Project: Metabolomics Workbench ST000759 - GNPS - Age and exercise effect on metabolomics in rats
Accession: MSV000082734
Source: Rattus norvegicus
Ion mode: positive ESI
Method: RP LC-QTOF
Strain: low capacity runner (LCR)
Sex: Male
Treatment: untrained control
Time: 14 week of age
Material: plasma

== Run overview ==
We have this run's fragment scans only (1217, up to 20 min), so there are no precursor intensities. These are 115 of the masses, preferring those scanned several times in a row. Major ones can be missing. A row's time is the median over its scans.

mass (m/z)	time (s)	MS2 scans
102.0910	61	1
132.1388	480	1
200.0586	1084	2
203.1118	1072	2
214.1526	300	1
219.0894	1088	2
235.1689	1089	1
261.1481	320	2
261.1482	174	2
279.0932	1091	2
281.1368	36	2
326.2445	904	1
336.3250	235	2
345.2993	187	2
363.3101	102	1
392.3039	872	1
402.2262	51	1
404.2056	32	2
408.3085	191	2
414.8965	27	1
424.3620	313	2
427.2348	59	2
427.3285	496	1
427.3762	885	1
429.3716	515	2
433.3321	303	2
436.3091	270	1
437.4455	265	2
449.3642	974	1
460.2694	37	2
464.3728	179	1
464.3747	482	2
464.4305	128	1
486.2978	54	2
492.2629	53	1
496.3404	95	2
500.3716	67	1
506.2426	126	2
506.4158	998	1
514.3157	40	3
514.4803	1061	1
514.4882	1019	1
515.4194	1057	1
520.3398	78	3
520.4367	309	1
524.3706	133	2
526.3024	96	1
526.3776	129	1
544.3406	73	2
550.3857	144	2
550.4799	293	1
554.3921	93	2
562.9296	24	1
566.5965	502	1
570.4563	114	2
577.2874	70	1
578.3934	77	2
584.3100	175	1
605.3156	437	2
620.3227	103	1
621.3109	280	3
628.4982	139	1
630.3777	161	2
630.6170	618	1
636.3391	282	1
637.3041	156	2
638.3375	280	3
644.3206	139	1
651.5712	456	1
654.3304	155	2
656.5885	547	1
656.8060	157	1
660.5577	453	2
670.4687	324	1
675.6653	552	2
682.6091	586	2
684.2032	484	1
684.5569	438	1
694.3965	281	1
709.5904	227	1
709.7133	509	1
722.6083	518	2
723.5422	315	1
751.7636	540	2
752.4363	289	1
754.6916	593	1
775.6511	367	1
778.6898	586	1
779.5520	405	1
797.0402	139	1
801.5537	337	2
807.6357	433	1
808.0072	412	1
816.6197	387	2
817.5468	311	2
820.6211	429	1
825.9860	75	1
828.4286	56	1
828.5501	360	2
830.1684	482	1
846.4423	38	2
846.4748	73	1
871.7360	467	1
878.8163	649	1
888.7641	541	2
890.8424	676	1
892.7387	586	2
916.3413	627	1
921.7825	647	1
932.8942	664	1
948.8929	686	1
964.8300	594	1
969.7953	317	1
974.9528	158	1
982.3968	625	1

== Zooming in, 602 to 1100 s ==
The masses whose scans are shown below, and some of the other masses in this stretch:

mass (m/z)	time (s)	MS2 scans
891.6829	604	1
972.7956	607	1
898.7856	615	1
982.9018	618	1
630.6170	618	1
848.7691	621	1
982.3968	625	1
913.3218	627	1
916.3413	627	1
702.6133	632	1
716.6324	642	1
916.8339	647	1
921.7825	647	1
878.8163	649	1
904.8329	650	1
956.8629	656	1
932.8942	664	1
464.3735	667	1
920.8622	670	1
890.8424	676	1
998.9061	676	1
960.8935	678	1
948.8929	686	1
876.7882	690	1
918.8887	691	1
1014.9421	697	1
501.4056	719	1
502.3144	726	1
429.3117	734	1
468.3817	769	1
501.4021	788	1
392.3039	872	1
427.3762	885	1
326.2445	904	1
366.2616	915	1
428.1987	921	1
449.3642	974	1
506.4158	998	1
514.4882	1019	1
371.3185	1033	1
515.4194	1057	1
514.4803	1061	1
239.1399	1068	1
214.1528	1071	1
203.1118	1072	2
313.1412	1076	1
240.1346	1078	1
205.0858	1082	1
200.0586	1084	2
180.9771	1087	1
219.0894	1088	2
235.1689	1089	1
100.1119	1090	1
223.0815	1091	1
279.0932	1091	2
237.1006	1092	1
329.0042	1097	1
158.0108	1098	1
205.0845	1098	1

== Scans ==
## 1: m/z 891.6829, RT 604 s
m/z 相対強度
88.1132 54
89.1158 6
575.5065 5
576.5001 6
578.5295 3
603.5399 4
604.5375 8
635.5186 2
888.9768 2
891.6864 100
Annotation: Best ion formula, uncertain: C55H96KO6+. Another ion of the same compound would help confirm this.

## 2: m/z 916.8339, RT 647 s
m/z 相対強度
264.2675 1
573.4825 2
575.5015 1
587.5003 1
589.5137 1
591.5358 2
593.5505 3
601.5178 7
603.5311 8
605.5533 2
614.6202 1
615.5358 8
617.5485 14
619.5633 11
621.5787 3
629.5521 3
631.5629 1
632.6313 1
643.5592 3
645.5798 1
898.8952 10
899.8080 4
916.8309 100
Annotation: Level 3: TG 55:3 | C58H106O6 | [M+NH4]+.
Assigned peaks: m/z 916.8309 C58H110NO6+ precursor | m/z 899.8080 C58H107O6+ loss of NH3 | m/z 645.5798 C42H77O4+ | m/z 632.6313 C42H82NO2+ | m/z 631.5629 C41H75O4+ | m/z 629.5521 C41H73O4+ | m/z 621.5787 C40H77O4+ | m/z 619.5633 C40H75O4+ | m/z 617.5485 C40H73O4+ | m/z 615.5358 C40H71O4+ | m/z 605.5533 C39H73O4+ | m/z 601.5178 C39H69O4+ | m/z 593.5505 C38H73O4+ | m/z 591.5358 C38H71O4+ | m/z 575.5015 C37H67O4+ | m/z 264.2675 C18H34N+

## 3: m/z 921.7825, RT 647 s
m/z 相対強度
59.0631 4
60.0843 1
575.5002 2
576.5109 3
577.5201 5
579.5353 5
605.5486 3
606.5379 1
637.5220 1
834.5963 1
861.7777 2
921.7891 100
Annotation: Comes out with scan 2, and the two masses fit one molecule, C58H106O6, as [M+NH4]+ there and [M+Na]+ here. The ion is then C58H106NaO6+.
Assigned peaks: m/z 921.7891 C58H106NaO6+ precursor | m/z 637.5220 C40H70NaO4+ | m/z 606.5379 C40H71NaO2+• | m/z 575.5002 C35H68NaO4+

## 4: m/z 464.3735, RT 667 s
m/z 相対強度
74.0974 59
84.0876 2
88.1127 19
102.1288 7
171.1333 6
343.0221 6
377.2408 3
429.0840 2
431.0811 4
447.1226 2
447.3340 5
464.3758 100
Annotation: Best ion formula, uncertain: C28H50NO4+. Confidence 0.76. Likely class: Steroids and steroid derivatives.
Assigned peaks: m/z 464.3758 C28H50NO4+ precursor | m/z 102.1288 C6H16N+ | m/z 88.1127 C5H14N+ | m/z 74.0974 C4H12N+

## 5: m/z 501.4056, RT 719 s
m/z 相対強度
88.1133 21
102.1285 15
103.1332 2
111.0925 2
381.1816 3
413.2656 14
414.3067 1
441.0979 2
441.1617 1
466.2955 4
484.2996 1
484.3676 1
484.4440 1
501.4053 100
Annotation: Small ions: 111.0925 C6H11N2+, 102.1285 C6H16N+, 88.1133 C5H14N+.

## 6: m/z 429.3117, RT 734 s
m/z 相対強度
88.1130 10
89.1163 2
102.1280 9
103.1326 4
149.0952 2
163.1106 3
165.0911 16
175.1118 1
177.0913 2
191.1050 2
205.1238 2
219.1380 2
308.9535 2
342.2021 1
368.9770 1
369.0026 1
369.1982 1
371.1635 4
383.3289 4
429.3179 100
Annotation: Small ions: 102.1280 C6H16N+, 88.1130 C5H14N+.

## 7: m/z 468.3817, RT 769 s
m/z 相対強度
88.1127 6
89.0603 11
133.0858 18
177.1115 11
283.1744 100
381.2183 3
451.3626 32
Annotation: Small ions: 89.0603 C4H9O2+, 88.1127 C5H14N+.

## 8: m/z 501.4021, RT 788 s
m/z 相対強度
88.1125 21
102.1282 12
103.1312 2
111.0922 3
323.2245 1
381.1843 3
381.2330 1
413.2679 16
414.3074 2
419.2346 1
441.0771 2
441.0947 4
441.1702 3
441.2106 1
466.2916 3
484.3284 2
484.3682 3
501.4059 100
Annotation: Small ions: 111.0922 C6H11N2+, 102.1282 C6H16N+, 88.1125 C5H14N+.

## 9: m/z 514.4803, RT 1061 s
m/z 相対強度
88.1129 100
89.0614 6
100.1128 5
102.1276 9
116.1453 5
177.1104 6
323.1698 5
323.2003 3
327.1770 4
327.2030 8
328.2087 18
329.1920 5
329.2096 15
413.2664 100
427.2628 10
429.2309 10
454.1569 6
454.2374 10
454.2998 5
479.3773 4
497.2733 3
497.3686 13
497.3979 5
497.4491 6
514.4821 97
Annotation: Small ions: 102.1276 C6H16N+, 88.1129 C5H14N+.

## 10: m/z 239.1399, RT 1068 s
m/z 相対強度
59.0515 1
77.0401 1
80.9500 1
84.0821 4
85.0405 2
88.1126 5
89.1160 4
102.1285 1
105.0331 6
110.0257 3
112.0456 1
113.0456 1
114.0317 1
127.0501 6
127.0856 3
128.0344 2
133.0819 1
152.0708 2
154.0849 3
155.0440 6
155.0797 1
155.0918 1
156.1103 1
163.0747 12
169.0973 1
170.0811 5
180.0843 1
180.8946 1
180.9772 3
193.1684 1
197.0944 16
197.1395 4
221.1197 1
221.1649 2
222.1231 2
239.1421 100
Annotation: Precursor loses C3H6 to 197.0944. Small ions: 128.0344 C5H6NO3+, 127.0501 C5H7N2O2+, 102.1285 C6H16N+, 88.1126 C5H14N+, 85.0405 C3H5N2O+.

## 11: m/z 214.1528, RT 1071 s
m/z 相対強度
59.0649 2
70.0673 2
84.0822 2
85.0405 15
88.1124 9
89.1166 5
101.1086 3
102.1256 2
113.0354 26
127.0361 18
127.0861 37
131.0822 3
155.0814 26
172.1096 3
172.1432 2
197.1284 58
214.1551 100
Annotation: Small ions: 88.1124 C5H14N+.

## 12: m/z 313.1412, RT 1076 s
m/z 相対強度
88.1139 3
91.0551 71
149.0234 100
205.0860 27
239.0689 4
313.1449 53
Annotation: [M+H]+ of C19H20O4; probably Benzyl butyl phthalate, CCCCOC(=O)c1ccccc1C(=O)OCc1ccccc1 or a near isomer. Confidence 0.81. Likely class: Benzene and substituted derivatives.
Candidates for C19H20O4 [M+H]+, with the chance of each: Benzyl butyl phthalate, CCCCOC(=O)c1ccccc1C(=O)OCc1ccccc1 (45%) | none of these (55%)
Assigned peaks: m/z 313.1449 C19H21O4+ precursor | m/z 205.0860 C12H13O3+ loss of C7H8O | m/z 149.0234 C8H5O3+ loss of C11H16O | m/z 91.0551 C7H7+

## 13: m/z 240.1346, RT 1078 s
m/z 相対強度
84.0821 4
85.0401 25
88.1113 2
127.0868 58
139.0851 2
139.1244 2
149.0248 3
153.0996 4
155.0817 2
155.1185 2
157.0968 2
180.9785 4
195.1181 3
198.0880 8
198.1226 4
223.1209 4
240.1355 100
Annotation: Best ion formula, uncertain: C11H18N3O3+. Confidence 0.59.
Assigned peaks: m/z 240.1355 C11H18N3O3+ precursor | m/z 198.0880 C8H12N3O3+ loss of C3H6 | m/z 157.0968 C7H13N2O2+ loss of C4H5NO | m/z 155.1185 C8H15N2O+ loss of C3H3NO2 | m/z 127.0868 C6H11N2O+ loss of C5H7NO2 | m/z 88.1113 C5H14N+ loss of C6H4N2O3 | m/z 85.0401 C3H5N2O+ loss of C8H13NO2

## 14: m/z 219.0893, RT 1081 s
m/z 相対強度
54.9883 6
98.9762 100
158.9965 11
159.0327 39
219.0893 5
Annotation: Likely metal adduct ion. Confidence 0.71.

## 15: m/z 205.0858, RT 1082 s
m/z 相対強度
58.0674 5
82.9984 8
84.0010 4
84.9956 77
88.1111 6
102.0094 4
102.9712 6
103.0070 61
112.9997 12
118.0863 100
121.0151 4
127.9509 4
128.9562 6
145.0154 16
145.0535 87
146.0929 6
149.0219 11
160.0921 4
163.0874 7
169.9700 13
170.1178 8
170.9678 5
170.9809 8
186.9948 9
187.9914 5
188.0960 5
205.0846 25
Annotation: Best ion formula, uncertain: C12H13O3+. The call may need more than this one scan. Much of the strong signal is not assigned to this ion.

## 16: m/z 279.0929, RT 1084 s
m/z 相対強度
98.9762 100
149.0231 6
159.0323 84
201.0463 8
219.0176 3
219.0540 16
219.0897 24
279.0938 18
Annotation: Likely metal adduct ion. Confidence 0.62.

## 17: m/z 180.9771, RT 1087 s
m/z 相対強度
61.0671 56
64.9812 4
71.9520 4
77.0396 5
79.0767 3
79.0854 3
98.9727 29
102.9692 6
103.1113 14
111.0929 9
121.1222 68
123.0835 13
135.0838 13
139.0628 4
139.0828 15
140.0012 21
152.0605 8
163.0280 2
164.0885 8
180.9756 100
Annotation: No annotation.

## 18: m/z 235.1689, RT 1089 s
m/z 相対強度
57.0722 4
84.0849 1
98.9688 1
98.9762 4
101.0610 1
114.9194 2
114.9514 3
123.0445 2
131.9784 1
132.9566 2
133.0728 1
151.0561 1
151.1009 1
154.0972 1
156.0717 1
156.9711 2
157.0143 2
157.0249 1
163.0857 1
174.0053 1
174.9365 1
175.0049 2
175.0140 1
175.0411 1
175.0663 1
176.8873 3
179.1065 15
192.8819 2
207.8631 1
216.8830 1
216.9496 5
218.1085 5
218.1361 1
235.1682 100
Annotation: C15H23O2+; most likely C15H22O2 as [M+H]+. No structure assigned.

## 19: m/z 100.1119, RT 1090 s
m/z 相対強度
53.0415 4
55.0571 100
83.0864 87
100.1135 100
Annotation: Best ion formula, uncertain: C6H14N+. This scan alone may not settle the call.

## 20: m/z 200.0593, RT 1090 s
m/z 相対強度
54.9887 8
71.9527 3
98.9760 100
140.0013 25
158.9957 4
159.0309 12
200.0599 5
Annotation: Reads as calcium adduct ion (CaC7H14NO3+). Confidence 0.58.

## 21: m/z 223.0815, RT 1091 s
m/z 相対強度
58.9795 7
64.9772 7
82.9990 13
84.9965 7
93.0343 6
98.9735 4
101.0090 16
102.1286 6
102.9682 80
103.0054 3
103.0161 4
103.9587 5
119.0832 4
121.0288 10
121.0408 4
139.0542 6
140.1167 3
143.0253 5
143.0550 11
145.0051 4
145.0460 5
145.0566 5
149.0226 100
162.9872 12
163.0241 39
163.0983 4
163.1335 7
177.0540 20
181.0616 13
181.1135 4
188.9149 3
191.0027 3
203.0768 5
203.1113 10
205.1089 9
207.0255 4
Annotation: Small ions: 93.0343 C6H5O+.

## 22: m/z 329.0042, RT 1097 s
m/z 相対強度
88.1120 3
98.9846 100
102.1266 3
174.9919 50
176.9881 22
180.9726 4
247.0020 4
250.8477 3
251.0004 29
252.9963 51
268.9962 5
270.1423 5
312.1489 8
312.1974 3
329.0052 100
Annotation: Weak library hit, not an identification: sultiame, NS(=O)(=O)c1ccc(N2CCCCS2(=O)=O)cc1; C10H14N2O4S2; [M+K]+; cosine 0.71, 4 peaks.

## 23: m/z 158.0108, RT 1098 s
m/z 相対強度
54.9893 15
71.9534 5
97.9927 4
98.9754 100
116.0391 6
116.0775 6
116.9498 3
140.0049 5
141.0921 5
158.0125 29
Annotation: Likely inorganic or metal-containing ion. Confidence 0.80.

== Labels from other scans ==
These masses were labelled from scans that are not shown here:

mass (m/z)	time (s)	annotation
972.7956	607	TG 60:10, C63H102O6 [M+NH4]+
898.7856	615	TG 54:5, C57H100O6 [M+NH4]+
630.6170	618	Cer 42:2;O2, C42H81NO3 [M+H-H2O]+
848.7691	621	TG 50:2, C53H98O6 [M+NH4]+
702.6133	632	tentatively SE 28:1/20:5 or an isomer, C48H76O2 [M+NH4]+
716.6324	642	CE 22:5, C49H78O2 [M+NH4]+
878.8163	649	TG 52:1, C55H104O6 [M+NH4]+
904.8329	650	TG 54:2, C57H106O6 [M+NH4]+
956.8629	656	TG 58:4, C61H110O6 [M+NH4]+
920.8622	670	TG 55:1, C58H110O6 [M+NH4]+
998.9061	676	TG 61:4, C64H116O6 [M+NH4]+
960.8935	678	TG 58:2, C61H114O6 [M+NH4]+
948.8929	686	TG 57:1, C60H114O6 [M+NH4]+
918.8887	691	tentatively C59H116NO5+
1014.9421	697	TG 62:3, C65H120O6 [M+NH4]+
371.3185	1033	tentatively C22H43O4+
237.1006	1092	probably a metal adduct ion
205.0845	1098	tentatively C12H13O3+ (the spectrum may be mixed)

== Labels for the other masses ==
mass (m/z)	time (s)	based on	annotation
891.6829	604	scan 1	tentatively C55H96KO6+
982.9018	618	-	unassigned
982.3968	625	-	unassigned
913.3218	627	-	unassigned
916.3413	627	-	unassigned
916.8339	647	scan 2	TG 55:3, C58H106O6 [M+NH4]+
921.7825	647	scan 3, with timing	probably [M+Na]+ of the molecule that gives 916.8339 (TG 55:3)
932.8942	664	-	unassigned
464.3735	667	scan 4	tentatively C28H50NO4+
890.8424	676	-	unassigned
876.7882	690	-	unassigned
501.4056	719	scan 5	unassigned
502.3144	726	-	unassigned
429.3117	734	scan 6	unassigned
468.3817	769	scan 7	unassigned
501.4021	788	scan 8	unassigned
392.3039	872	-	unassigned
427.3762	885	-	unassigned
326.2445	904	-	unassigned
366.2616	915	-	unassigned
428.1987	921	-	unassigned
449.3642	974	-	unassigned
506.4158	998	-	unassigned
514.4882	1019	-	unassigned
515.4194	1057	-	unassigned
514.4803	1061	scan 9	unassigned
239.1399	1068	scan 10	unassigned
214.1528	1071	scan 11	unassigned
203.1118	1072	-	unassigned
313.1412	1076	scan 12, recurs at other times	likely Benzyl butyl phthalate or an isomer, C19H20O4 [M+H]+, usually a lab contaminant (perhaps background, or a peak's tail)
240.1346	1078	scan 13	tentatively C11H18N3O3+
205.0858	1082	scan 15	tentatively C12H13O3+ (the spectrum may be mixed)
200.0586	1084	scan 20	probably a calcium adduct ion
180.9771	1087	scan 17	unassigned
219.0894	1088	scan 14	probably a metal adduct ion
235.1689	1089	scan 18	probably C15H22O2 [M+H]+
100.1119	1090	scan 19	tentatively C6H14N+
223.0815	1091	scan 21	unassigned
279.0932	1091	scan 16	probably a metal adduct ion
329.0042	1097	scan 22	unassigned
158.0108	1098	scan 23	probably an inorganic or metal-containing ion

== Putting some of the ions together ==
- At 647 s, 2 masses probably come from one molecule, TG 55:3 (C58H106O6): 916.8339 [M+NH4]+ and 921.7825 [M+Na]+.